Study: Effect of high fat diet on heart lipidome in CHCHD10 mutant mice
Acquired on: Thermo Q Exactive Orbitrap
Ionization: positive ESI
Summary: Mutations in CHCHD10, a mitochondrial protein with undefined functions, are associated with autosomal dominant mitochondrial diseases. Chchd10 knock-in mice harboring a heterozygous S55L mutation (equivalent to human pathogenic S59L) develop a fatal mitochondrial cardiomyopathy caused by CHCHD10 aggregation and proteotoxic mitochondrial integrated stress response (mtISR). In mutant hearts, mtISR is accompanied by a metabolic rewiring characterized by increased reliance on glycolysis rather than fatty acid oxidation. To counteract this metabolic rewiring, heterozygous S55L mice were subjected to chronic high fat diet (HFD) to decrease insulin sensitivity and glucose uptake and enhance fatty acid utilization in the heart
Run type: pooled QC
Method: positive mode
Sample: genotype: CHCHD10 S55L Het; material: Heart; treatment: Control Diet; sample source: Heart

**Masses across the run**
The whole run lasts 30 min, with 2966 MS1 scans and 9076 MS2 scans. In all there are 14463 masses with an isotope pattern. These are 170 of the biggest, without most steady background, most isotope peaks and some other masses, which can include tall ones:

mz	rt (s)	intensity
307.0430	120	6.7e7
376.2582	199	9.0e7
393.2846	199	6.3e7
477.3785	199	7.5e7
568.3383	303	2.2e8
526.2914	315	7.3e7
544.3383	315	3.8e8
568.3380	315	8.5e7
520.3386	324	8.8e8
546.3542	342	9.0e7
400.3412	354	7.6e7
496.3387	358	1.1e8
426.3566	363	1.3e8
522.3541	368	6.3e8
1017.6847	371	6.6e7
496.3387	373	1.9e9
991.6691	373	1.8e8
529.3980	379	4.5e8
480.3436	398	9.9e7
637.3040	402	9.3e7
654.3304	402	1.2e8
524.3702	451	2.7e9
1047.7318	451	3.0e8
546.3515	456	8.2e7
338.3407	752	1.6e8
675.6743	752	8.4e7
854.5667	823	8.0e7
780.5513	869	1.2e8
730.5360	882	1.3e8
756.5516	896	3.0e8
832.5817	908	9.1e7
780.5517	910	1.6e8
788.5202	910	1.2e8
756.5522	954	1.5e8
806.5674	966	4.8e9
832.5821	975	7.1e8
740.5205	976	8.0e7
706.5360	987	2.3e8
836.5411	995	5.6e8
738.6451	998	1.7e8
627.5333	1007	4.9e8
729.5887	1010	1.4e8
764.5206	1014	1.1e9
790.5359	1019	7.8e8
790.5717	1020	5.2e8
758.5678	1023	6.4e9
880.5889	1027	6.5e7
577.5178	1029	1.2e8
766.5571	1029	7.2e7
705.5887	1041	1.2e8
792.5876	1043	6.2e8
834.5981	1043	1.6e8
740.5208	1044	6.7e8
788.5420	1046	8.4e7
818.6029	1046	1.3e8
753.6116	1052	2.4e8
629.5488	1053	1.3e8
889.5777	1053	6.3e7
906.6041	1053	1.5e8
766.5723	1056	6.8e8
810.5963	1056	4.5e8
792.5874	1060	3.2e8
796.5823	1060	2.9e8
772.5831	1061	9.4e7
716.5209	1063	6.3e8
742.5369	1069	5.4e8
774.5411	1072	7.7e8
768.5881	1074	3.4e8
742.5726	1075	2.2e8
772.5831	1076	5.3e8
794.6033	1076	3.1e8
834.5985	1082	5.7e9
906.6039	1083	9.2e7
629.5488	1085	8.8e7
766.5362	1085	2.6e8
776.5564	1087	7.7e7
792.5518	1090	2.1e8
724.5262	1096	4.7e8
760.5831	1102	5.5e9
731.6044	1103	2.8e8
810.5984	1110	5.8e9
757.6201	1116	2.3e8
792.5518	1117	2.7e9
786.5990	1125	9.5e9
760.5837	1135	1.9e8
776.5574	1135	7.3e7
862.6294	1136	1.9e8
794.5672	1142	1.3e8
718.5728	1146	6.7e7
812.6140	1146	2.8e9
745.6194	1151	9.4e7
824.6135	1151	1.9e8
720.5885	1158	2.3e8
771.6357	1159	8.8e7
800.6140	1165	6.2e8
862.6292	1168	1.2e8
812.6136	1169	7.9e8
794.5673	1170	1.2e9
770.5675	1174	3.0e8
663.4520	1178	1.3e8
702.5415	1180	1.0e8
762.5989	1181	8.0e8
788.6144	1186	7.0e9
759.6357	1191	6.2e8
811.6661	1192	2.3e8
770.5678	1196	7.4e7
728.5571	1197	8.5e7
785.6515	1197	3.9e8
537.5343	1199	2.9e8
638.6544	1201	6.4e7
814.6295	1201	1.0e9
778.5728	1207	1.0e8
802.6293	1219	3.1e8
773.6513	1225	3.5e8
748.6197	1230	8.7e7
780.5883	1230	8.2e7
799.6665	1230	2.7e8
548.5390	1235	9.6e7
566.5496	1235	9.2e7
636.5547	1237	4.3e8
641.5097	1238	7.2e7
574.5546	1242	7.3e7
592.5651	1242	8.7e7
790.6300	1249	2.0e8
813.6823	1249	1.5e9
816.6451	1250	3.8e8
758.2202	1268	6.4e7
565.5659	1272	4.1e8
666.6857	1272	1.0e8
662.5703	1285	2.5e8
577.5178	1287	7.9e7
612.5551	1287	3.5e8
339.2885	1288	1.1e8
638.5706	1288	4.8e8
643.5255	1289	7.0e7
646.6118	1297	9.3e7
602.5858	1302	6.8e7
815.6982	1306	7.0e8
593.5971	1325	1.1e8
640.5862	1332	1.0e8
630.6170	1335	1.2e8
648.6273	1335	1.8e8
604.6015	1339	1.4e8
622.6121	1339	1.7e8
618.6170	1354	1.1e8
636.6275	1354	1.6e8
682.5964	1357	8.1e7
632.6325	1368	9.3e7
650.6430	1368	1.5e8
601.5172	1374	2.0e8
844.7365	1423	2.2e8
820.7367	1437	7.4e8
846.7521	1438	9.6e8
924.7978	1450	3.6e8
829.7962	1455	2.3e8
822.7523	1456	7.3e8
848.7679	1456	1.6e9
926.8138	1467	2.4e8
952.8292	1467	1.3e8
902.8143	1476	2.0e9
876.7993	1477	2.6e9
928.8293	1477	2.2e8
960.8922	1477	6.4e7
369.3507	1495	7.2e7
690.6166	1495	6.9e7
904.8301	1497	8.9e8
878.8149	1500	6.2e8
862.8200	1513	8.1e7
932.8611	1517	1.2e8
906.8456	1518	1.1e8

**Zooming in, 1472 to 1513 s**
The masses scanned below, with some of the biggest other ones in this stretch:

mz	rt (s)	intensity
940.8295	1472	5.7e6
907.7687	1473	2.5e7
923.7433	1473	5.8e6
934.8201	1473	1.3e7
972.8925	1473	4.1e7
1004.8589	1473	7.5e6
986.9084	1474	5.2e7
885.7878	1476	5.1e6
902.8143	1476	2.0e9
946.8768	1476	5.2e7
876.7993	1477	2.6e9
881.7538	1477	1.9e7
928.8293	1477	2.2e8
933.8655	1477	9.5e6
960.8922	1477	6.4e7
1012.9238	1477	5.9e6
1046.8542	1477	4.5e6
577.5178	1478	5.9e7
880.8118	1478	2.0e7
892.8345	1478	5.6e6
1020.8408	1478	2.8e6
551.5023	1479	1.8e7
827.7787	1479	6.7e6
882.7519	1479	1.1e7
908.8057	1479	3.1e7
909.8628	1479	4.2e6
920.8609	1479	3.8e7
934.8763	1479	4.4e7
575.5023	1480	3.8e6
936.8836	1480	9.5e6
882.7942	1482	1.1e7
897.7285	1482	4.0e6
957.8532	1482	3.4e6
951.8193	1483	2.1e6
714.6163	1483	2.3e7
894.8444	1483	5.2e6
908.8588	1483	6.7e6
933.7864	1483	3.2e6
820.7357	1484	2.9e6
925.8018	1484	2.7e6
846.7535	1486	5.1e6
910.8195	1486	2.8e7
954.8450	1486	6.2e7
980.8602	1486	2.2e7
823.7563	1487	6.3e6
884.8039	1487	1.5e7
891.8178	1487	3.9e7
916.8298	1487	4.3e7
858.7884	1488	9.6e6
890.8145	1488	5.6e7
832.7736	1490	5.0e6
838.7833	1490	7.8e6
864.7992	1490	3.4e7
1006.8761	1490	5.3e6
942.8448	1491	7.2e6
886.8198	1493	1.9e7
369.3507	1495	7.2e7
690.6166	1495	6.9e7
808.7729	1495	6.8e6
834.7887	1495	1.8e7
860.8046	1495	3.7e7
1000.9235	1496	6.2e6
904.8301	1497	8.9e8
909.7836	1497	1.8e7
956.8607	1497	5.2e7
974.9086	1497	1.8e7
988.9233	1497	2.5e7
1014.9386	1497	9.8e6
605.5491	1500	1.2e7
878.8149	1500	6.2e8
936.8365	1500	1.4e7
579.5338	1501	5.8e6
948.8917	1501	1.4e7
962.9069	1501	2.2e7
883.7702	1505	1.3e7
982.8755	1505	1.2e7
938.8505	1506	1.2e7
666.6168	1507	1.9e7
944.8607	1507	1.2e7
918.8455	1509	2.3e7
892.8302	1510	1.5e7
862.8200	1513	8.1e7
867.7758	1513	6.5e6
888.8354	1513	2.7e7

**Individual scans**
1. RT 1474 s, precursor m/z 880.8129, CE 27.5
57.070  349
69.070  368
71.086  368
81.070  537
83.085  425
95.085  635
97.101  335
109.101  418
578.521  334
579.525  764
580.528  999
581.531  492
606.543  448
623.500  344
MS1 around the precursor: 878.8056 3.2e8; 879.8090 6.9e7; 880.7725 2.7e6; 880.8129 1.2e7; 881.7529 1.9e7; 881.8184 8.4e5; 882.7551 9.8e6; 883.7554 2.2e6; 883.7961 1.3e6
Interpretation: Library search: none. Formula: undetermined. Fragments with one fitting formula: 109.101 C8H13+, 97.101 C7H13+, 95.085 C7H11+, 83.085 C6H11+, 81.070 C6H9+, 71.086 C5H11+, 69.070 C5H9+, 57.070 C4H9+.

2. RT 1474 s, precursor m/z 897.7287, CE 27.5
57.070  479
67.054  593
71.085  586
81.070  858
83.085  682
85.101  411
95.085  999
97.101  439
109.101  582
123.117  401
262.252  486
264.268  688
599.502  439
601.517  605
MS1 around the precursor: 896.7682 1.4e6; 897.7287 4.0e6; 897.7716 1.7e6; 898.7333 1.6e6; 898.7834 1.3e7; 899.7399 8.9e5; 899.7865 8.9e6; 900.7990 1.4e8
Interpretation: Ion formula probably C55H102KO6+.
Peak formulas, by exact mass:
  57.070 C4H9+
  67.054 C5H7+
  71.085 C5H11+
  81.070 C6H9+
  83.085 C6H11+
  85.101 C6H13+
  95.085 C7H11+
  97.101 C7H13+
  109.101 C8H13+
  123.117 C9H15+
  599.502 C39H67O4+
  601.517 C39H69O4+

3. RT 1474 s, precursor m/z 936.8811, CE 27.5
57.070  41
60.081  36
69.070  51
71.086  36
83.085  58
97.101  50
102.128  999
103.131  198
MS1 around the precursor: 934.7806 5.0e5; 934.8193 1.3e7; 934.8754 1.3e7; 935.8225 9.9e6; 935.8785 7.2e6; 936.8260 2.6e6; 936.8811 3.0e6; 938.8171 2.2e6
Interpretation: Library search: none. Formula: undetermined. Fragments with one fitting formula: 102.128 C6H16N+, 97.101 C7H13+, 83.085 C6H11+, 69.070 C5H9+.

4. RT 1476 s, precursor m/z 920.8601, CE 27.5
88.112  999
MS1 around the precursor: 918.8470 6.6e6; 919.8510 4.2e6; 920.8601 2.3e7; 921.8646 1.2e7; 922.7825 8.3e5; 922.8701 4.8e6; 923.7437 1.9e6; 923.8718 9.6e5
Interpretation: Ion formula probably C58H114NO6+. Estimated probability 0.81.

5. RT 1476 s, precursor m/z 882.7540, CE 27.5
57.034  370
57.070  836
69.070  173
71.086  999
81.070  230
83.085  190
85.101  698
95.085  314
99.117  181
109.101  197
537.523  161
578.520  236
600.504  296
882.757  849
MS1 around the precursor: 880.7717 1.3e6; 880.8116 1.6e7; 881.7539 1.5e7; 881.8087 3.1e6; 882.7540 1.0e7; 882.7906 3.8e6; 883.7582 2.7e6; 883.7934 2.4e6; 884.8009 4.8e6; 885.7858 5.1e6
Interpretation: Ion formula probably C55H102NaO6+.

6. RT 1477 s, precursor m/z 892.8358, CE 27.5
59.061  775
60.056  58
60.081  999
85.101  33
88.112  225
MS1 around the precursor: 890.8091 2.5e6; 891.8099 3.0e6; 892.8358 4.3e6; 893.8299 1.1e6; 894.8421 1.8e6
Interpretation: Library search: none. Formula: undetermined. Fragments with one fitting formula: 88.112 C5H14N+, 60.081 C3H10N+, 59.061 C2H7N2+.

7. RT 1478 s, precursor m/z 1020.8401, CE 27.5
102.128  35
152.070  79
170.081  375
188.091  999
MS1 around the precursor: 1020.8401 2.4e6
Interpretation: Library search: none. Formula: undetermined. Fragments with one fitting formula: 170.081 C8H12NO3+, 152.070 C8H10NO2+.

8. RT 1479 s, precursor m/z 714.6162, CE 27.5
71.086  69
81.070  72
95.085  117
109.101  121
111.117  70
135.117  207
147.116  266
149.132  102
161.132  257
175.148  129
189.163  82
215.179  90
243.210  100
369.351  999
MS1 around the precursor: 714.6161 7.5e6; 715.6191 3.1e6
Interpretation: [M+NH4]+ of CE 22:6, C49H76O2 (rule-based lipid annotation).
Peak formulas, by exact mass:
  71.086 C5H11+
  81.070 C6H9+
  95.085 C7H11+
  109.101 C8H13+
  111.117 C8H15+
  135.117 C10H15+
  147.116 C11H15+
  149.132 C11H17+
  161.132 C12H17+
  175.148 C13H19+
  189.163 C14H21+
  215.179 C16H23+
  243.210 C18H27+
  369.351 C27H45+

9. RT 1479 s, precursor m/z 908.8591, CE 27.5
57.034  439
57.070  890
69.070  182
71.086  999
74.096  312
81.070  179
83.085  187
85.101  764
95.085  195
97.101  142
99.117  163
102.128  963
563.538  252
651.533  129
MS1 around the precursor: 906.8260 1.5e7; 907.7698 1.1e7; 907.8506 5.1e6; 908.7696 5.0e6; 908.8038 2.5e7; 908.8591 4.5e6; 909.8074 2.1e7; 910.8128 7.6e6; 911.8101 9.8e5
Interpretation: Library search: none. Formula: undetermined. Fragments with one fitting formula: 102.128 C6H16N+, 99.117 C7H15+, 97.101 C7H13+, 95.085 C7H11+, 85.101 C6H13+, 83.085 C6H11+, 81.070 C6H9+, 74.096 C4H12N+, 71.086 C5H11+, 69.070 C5H9+, 57.070 C4H9+, 57.034 C3H5O+. The spectrum may be mixed.

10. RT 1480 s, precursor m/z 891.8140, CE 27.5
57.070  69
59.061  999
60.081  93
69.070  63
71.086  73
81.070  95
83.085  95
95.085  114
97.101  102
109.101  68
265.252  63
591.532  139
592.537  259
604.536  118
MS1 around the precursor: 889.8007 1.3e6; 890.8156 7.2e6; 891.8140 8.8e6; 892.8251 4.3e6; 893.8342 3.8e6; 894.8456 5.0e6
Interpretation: The ion is C56H108NO6+. What was isolated is the M+1 isotope of that ion.

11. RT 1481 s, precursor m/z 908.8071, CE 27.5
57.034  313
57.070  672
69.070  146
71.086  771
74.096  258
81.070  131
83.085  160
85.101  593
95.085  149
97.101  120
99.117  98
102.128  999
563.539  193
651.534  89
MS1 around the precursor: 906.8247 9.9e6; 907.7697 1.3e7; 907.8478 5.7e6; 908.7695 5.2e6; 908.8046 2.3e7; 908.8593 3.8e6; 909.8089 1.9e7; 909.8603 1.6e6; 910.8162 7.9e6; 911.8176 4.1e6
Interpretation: The ion is C59H106NO5+. Estimated probability 0.92. Class: Glycerolipids.
Peak formulas, by exact mass:
  57.034 C3H5O+
  57.070 C4H9+
  69.070 C5H9+
  71.086 C5H11+
  81.070 C6H9+
  83.085 C6H11+
  85.101 C6H13+
  95.085 C7H11+
  97.101 C7H13+
  99.117 C7H15+
  563.539 C37H71O3+
  651.534 C43H71O4+

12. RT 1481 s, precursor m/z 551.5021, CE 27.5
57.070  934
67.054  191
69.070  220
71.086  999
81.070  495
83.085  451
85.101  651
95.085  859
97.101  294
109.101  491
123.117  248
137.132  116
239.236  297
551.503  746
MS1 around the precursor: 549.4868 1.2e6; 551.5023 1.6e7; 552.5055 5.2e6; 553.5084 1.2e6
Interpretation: The ion is C35H67O4+. Estimated probability 1.00. Class: Glycerolipids.
Peak formulas, by exact mass:
  57.070 C4H9+
  67.054 C5H7+
  69.070 C5H9+
  71.086 C5H11+
  81.070 C6H9+
  83.085 C6H11+
  85.101 C6H13+
  95.085 C7H11+
  97.101 C7H13+
  109.101 C8H13+
  123.117 C9H15+
  137.132 C10H17+
  239.236 C16H31O+
  551.503 C35H67O4+ precursor

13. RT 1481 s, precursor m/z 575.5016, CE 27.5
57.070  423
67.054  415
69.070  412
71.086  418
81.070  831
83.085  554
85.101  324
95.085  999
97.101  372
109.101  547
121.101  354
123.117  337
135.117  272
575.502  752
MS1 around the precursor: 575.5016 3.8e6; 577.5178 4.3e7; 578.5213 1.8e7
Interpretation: The ion is C37H67O4+. Estimated probability 0.99.
Peak formulas, by exact mass:
  57.070 C4H9+
  67.054 C5H7+
  69.070 C5H9+
  71.086 C5H11+
  81.070 C6H9+
  83.085 C6H11+
  85.101 C6H13+
  95.085 C7H11+
  97.101 C7H13+
  109.101 C8H13+
  121.101 C9H13+
  123.117 C9H15+
  135.117 C10H15+
  575.502 C37H67O4+ precursor

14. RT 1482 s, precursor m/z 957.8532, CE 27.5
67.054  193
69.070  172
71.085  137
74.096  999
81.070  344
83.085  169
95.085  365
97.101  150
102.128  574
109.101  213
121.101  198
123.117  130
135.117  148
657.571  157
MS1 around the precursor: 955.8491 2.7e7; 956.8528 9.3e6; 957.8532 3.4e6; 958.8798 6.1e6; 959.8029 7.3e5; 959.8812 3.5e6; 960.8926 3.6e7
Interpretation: Ion formula probably C60H113N2O6+. Another ion of the same compound would help confirm this. Estimated probability 0.50.
Peak formulas, by exact mass:
  67.054 C5H7+
  69.070 C5H9+
  71.085 C5H11+
  74.096 C4H12N+
  81.070 C6H9+
  83.085 C6H11+
  95.085 C7H11+
  97.101 C7H13+
  102.128 C6H16N+
  109.101 C8H13+
  121.101 C9H13+
  123.117 C9H15+
  135.117 C10H15+

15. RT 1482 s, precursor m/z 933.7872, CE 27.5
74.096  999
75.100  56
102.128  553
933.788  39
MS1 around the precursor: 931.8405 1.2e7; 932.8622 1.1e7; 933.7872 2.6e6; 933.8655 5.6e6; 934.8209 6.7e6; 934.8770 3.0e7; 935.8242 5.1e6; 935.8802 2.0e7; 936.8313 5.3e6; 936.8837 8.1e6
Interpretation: Ion formula probably C61H105O6+. Another ion of the same compound would help confirm this. Much of the strong signal is not assigned to this ion. The spectrum may be mixed.

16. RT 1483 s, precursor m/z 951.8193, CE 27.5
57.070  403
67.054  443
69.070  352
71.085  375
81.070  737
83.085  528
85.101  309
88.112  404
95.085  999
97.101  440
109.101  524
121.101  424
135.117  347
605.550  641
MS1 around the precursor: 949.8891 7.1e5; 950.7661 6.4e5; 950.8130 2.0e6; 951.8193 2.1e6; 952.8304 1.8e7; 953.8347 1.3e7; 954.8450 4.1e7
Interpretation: The ion is C61H108NO6+. What was isolated is the M+1 isotope of that ion. Estimated probability 0.98.

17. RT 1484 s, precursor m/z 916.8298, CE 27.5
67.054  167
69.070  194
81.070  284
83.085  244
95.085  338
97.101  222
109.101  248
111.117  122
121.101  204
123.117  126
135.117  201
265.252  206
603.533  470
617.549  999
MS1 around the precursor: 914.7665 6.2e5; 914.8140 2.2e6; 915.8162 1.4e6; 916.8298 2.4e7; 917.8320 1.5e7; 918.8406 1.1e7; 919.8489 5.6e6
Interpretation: triacylglycerol; TG 55:3; C58H106O6; [M+NH4]+. Only the total of carbons and double bonds is known.
Peak formulas, by exact mass:
  67.054 C5H7+
  69.070 C5H9+
  81.070 C6H9+
  83.085 C6H11+
  95.085 C7H11+
  97.101 C7H13+
  109.101 C8H13+
  111.117 C8H15+
  121.101 C9H13+
  123.117 C9H15+
  135.117 C10H15+
  265.252 C18H33O+
  603.533 C39H71O4+
  617.549 C40H73O4+

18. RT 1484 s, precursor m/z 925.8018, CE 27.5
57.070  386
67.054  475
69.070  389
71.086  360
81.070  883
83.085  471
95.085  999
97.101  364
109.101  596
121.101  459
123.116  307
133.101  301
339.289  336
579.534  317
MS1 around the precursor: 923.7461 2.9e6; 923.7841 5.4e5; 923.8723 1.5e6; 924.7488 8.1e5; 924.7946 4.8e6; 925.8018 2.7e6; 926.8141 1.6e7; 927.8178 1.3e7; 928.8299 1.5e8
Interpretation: Ion formula probably C59H106NO6+.

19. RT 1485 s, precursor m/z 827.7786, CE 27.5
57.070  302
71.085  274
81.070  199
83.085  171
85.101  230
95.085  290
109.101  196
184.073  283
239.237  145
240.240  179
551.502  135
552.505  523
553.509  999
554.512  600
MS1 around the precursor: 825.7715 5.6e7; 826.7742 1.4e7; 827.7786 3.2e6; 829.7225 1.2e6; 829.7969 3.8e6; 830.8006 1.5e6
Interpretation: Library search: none. Formula: undetermined. Fragments with one fitting formula: 109.101 C8H13+, 95.085 C7H11+, 85.101 C6H13+, 83.085 C6H11+, 81.070 C6H9+, 71.085 C5H11+, 57.070 C4H9+.

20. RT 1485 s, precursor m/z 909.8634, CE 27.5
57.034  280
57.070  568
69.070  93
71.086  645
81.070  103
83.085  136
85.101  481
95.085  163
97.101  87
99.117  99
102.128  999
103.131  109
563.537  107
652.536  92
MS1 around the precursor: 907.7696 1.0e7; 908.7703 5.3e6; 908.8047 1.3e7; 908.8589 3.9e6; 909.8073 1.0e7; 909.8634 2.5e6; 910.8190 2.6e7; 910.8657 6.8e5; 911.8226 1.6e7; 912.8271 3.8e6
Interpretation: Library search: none. Formula: undetermined. Fragments with one fitting formula: 102.128 C6H16N+, 99.117 C7H15+, 97.101 C7H13+, 95.085 C7H11+, 85.101 C6H13+, 83.085 C6H11+, 81.070 C6H9+, 71.086 C5H11+, 69.070 C5H9+, 57.070 C4H9+, 57.034 C3H5O+. The spectrum may be mixed.

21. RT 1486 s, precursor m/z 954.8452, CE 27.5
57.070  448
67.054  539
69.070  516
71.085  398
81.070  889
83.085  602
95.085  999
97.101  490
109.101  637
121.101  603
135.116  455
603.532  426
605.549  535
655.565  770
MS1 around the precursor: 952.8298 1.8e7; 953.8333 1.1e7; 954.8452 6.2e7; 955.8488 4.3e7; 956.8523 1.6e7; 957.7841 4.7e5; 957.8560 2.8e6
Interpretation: Level 3: TG 58:5 | C61H108O6 | [M+NH4]+. Sum composition; the individual chains are not resolved.
Peak formulas, by exact mass:
  57.070 C4H9+
  67.054 C5H7+
  69.070 C5H9+
  71.085 C5H11+
  81.070 C6H9+
  83.085 C6H11+
  95.085 C7H11+
  97.101 C7H13+
  109.101 C8H13+
  121.101 C9H13+
  135.116 C10H15+
  603.532 C39H71O4+
  605.549 C39H73O4+
  655.565 C43H75O4+

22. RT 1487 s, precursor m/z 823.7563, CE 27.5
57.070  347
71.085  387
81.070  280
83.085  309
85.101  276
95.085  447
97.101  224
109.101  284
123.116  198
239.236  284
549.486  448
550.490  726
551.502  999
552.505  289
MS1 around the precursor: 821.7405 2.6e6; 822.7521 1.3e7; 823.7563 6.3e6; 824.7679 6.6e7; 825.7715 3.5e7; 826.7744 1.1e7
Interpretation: Ion formula probably C51H100NO6+.

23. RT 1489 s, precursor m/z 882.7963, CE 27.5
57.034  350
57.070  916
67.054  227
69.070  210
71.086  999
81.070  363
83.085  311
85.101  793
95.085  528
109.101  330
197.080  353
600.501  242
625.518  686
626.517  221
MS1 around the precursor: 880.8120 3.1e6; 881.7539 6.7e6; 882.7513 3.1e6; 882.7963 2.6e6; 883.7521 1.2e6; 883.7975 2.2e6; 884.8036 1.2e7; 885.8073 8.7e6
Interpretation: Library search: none. Formula: undetermined. Fragments with one fitting formula: 109.101 C8H13+, 95.085 C7H11+, 85.101 C6H13+, 83.085 C6H11+, 81.070 C6H9+, 71.086 C5H11+, 69.070 C5H9+, 67.054 C5H7+, 57.070 C4H9+, 57.034 C3H5O+. The spectrum may be mixed.

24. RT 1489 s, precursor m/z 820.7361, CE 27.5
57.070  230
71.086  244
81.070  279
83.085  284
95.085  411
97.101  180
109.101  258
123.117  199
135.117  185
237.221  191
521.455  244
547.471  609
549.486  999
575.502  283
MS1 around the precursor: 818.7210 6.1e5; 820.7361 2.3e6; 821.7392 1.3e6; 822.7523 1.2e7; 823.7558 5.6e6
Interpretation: triacylglycerol; TG 48:2; C51H94O6; [M+NH4]+. Sum composition; the individual chains are not resolved.
Peak formulas, by exact mass:
  57.070 C4H9+
  71.086 C5H11+
  81.070 C6H9+
  83.085 C6H11+
  95.085 C7H11+
  97.101 C7H13+
  109.101 C8H13+
  123.117 C9H15+
  135.117 C10H15+
  237.221 C16H29O+
  521.455 C33H61O4+
  547.471 C35H63O4+
  549.486 C35H65O4+
  575.502 C37H67O4+

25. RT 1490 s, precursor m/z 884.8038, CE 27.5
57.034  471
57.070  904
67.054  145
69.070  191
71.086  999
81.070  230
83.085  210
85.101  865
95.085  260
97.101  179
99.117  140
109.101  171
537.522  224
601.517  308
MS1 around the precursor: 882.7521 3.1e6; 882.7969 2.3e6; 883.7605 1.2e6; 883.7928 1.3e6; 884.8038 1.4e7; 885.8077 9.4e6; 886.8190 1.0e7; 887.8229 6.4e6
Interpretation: The ion is C57H106NO5+. Another ion of the same compound would help confirm this. Estimated probability 0.98.
Peak formulas, by exact mass:
  57.034 C3H5O+
  57.070 C4H9+
  67.054 C5H7+
  69.070 C5H9+
  71.086 C5H11+
  81.070 C6H9+
  83.085 C6H11+
  85.101 C6H13+
  95.085 C7H11+
  97.101 C7H13+
  99.117 C7H15+
  109.101 C8H13+
  537.522 C35H69O3+
  601.517 C39H69O4+

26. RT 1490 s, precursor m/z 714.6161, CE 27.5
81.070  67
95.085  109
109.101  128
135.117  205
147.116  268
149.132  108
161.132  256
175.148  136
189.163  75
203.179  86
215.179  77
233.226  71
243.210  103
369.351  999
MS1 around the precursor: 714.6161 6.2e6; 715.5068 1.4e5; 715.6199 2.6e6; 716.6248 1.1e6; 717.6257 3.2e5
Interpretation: Lipid: CE 22:6 (C49H76O2, [M+NH4]+). The chain is known only by its carbons and double bonds.
Peak formulas, by exact mass:
  81.070 C6H9+
  95.085 C7H11+
  109.101 C8H13+
  135.117 C10H15+
  147.116 C11H15+
  149.132 C11H17+
  161.132 C12H17+
  175.148 C13H19+
  189.163 C14H21+
  203.179 C15H23+
  215.179 C16H23+
  233.226 C17H29+
  243.210 C18H27+
  369.351 C27H45+

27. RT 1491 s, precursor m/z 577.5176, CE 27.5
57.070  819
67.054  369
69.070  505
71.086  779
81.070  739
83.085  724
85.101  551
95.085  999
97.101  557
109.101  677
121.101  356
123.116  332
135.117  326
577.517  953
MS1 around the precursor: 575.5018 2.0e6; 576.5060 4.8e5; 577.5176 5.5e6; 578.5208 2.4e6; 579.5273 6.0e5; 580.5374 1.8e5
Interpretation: The ion is C37H69O4+. Estimated probability 1.00.
Peak formulas, by exact mass:
  57.070 C4H9+
  67.054 C5H7+
  69.070 C5H9+
  71.086 C5H11+
  81.070 C6H9+
  83.085 C6H11+
  85.101 C6H13+
  95.085 C7H11+
  97.101 C7H13+
  109.101 C8H13+
  121.101 C9H13+
  123.116 C9H15+
  135.117 C10H15+
  577.517 C37H69O4+ precursor

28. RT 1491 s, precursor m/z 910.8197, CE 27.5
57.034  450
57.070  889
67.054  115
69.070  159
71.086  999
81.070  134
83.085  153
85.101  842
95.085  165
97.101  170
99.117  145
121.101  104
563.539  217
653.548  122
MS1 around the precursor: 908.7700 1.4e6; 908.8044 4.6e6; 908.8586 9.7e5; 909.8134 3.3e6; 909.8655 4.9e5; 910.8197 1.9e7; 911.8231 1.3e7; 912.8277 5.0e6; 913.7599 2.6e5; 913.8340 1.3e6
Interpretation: Ion formula probably C59H108NO5+. Estimated probability 0.57.
Peak formulas, by exact mass:
  57.034 C3H5O+
  57.070 C4H9+
  67.054 C5H7+
  69.070 C5H9+
  71.086 C5H11+
  81.070 C6H9+
  83.085 C6H11+
  85.101 C6H13+
  95.085 C7H11+
  97.101 C7H13+
  99.117 C7H15+
  121.101 C9H13+
  563.539 C37H71O3+
  653.548 C43H73O4+

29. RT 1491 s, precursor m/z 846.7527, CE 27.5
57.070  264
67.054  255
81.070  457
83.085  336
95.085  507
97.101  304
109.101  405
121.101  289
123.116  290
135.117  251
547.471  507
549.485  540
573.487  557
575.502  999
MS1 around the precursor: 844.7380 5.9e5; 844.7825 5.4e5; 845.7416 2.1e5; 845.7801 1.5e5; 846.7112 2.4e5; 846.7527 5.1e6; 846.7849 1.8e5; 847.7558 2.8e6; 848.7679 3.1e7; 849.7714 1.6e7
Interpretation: C53H100NO6+; most likely C53H96O6 as [M+NH4]+. No structure assigned. Estimated probability 0.96. Class: Glycerolipids.
Peak formulas, by exact mass:
  57.070 C4H9+
  67.054 C5H7+
  81.070 C6H9+
  83.085 C6H11+
  95.085 C7H11+
  97.101 C7H13+
  109.101 C8H13+
  121.101 C9H13+
  123.116 C9H15+
  135.117 C10H15+
  547.471 C35H63O4+
  549.485 C35H65O4+
  573.487 C37H65O4+
  575.502 C37H67O4+

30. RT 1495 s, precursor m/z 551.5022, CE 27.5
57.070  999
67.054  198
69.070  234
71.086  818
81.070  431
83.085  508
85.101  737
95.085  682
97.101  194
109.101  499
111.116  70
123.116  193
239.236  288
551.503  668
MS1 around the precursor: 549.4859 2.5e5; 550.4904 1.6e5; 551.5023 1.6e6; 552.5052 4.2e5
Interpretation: The ion is C35H67O4+. Estimated probability 1.00. Class: Glycerolipids.
Peak formulas, by exact mass:
  57.070 C4H9+
  67.054 C5H7+
  69.070 C5H9+
  71.086 C5H11+
  81.070 C6H9+
  83.085 C6H11+
  85.101 C6H13+
  95.085 C7H11+
  97.101 C7H13+
  109.101 C8H13+
  111.116 C8H15+
  123.116 C9H15+
  239.236 C16H31O+
  551.503 C35H67O4+ precursor

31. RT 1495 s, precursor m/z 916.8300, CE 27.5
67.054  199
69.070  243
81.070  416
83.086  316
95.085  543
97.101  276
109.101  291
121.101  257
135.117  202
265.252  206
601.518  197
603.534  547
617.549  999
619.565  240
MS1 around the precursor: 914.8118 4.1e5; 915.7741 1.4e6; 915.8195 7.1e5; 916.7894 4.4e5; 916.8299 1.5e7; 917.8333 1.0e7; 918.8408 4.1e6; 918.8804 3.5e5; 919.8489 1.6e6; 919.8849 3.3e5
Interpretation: The ion is C58H110NO6+. Estimated probability 1.00.
Peak formulas, by exact mass:
  67.054 C5H7+
  69.070 C5H9+
  81.070 C6H9+
  83.086 C6H11+
  95.085 C7H11+
  97.101 C7H13+
  109.101 C8H13+
  121.101 C9H13+
  135.117 C10H15+
  265.252 C18H33O+
  601.518 C39H69O4+
  603.534 C39H71O4+
  617.549 C40H73O4+
  619.565 C40H75O4+

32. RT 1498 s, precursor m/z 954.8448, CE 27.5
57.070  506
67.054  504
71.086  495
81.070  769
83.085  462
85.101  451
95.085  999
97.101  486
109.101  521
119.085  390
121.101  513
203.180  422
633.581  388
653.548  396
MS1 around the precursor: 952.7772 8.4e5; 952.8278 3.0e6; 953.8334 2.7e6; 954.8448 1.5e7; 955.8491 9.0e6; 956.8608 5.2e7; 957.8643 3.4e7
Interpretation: The ion is C61H112NO6+. Estimated probability 0.99. Class: Glycerolipids.
Peak formulas, by exact mass:
  57.070 C4H9+
  67.054 C5H7+
  71.086 C5H11+
  81.070 C6H9+
  83.085 C6H11+
  85.101 C6H13+
  95.085 C7H11+
  97.101 C7H13+
  109.101 C8H13+
  119.085 C9H11+
  121.101 C9H13+
  203.180 C15H23+
  633.581 C41H77O4+
  653.548 C43H73O4+

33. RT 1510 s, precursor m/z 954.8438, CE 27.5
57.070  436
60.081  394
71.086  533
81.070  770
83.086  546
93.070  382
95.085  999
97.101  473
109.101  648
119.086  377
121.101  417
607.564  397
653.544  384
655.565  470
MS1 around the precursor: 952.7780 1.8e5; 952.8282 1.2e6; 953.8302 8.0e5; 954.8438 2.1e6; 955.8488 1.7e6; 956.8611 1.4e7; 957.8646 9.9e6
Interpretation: The ion is C61H112NO6+. Estimated probability 0.99.
Peak formulas, by exact mass:
  57.070 C4H9+
  71.086 C5H11+
  81.070 C6H9+
  83.086 C6H11+
  93.070 C7H9+
  95.085 C7H11+
  97.101 C7H13+
  109.101 C8H13+
  119.086 C9H11+
  121.101 C9H13+
  607.564 C39H75O4+
  655.565 C43H75O4+

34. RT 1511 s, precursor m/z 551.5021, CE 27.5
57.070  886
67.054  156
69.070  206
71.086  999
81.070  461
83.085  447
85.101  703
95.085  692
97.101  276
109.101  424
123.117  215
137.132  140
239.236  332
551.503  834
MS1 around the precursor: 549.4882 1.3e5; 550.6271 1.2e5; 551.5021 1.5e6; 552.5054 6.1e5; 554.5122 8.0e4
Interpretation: The ion is C35H67O4+. Estimated probability 1.00.
Peak formulas, by exact mass:
  57.070 C4H9+
  67.054 C5H7+
  69.070 C5H9+
  71.086 C5H11+
  81.070 C6H9+
  83.085 C6H11+
  85.101 C6H13+
  95.085 C7H11+
  97.101 C7H13+
  109.101 C8H13+
  123.117 C9H15+
  137.132 C10H17+
  239.236 C16H31O+
  551.503 C35H67O4+ precursor

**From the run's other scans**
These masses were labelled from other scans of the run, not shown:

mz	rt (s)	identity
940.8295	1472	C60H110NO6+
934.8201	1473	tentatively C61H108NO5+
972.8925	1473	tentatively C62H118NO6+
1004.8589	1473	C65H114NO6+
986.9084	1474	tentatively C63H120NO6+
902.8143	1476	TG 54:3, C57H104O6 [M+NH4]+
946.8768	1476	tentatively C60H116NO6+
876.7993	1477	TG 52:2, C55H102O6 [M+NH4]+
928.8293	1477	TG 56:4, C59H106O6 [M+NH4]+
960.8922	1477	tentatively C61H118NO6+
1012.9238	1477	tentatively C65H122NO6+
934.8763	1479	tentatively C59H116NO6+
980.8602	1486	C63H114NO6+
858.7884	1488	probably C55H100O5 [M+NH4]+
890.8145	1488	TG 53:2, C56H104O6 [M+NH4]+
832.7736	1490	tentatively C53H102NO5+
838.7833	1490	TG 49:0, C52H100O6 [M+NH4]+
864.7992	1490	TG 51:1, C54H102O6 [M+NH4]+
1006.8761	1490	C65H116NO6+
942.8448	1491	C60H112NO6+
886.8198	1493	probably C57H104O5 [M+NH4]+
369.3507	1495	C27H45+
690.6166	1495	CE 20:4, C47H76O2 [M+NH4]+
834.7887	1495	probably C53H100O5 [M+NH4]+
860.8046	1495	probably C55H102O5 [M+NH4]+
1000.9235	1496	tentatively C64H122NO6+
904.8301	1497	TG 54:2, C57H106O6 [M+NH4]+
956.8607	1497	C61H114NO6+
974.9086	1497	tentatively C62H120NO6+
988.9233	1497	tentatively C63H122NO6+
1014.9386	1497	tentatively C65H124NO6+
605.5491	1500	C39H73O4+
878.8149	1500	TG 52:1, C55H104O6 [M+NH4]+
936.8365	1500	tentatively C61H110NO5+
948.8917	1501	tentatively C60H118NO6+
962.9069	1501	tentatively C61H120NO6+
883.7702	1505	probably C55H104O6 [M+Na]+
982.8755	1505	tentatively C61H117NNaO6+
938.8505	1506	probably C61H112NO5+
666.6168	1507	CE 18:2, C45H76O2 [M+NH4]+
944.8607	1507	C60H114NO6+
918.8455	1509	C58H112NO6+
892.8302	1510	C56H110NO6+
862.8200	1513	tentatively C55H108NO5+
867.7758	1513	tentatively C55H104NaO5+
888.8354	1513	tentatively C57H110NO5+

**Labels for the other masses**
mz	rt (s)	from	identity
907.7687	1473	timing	probably [M+Na]+ of the molecule that gives 902.8143 (TG 54:3)
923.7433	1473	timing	probably [M+K]+ of the molecule that gives 902.8143 (TG 54:3)
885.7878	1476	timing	probably [M+H]+ of the molecule that gives 902.8143 (TG 54:3)
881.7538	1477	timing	probably [M+Na]+ of the molecule that gives 876.7993 (TG 52:2)
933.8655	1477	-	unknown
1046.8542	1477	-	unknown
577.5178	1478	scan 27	C37H69O4+
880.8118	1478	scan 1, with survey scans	probably an isotope peak of 876.7993
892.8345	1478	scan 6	unknown
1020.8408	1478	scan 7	unknown
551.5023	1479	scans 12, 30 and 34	C35H67O4+
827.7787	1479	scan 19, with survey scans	probably an isotope peak of 824.7681
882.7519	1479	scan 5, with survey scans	probably an isotope peak of 881.7538
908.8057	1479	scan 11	C59H106NO5+
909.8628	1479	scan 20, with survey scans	probably an isotope peak of 908.8588
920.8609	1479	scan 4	tentatively C58H114NO6+
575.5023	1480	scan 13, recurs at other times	C37H67O4+ (perhaps background, or a peak's tail)
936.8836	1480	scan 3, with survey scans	probably an isotope peak of 934.8763
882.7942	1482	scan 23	unknown
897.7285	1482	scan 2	tentatively C55H102KO6+
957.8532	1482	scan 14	tentatively C60H113N2O6+
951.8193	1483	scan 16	perhaps an isotope peak of C61H108NO6+
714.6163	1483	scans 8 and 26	CE 22:6, C49H76O2 [M+NH4]+
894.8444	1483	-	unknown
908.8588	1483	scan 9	unknown
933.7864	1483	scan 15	tentatively C61H105O6+ (the spectrum may be mixed)
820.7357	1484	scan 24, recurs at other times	TG 48:2, C51H94O6 [M+NH4]+ (perhaps background, or a peak's tail)
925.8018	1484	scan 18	perhaps an isotope peak of C59H106NO6+
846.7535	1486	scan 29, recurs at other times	probably C53H96O6 [M+NH4]+ (perhaps background, or a peak's tail)
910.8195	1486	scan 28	tentatively C59H108NO5+
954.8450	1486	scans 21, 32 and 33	TG 58:5, C61H108O6 [M+NH4]+
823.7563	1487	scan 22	perhaps an isotope peak of C51H100NO6+
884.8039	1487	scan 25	probably C57H106NO5+
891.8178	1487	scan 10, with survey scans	probably an isotope peak of 890.8145
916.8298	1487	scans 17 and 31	TG 55:3, C58H106O6 [M+NH4]+
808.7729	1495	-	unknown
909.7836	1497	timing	probably [M+Na]+ of the molecule that gives 904.8301 (TG 54:2)
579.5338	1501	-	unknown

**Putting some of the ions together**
- At 1476 s, 4 masses probably come from one molecule, TG 54:3 (C57H104O6): 902.8143 [M+NH4]+, 885.7878 [M+H]+, 907.7687 [M+Na]+ and 923.7433 [M+K]+.
- At 1477 s, 2 masses probably come from one molecule, TG 52:2 (C55H102O6): 876.7993 [M+NH4]+ and 881.7538 [M+Na]+.
- At 1497 s, 2 masses probably come from one molecule, TG 54:2 (C57H106O6): 904.8301 [M+NH4]+ and 909.7836 [M+Na]+.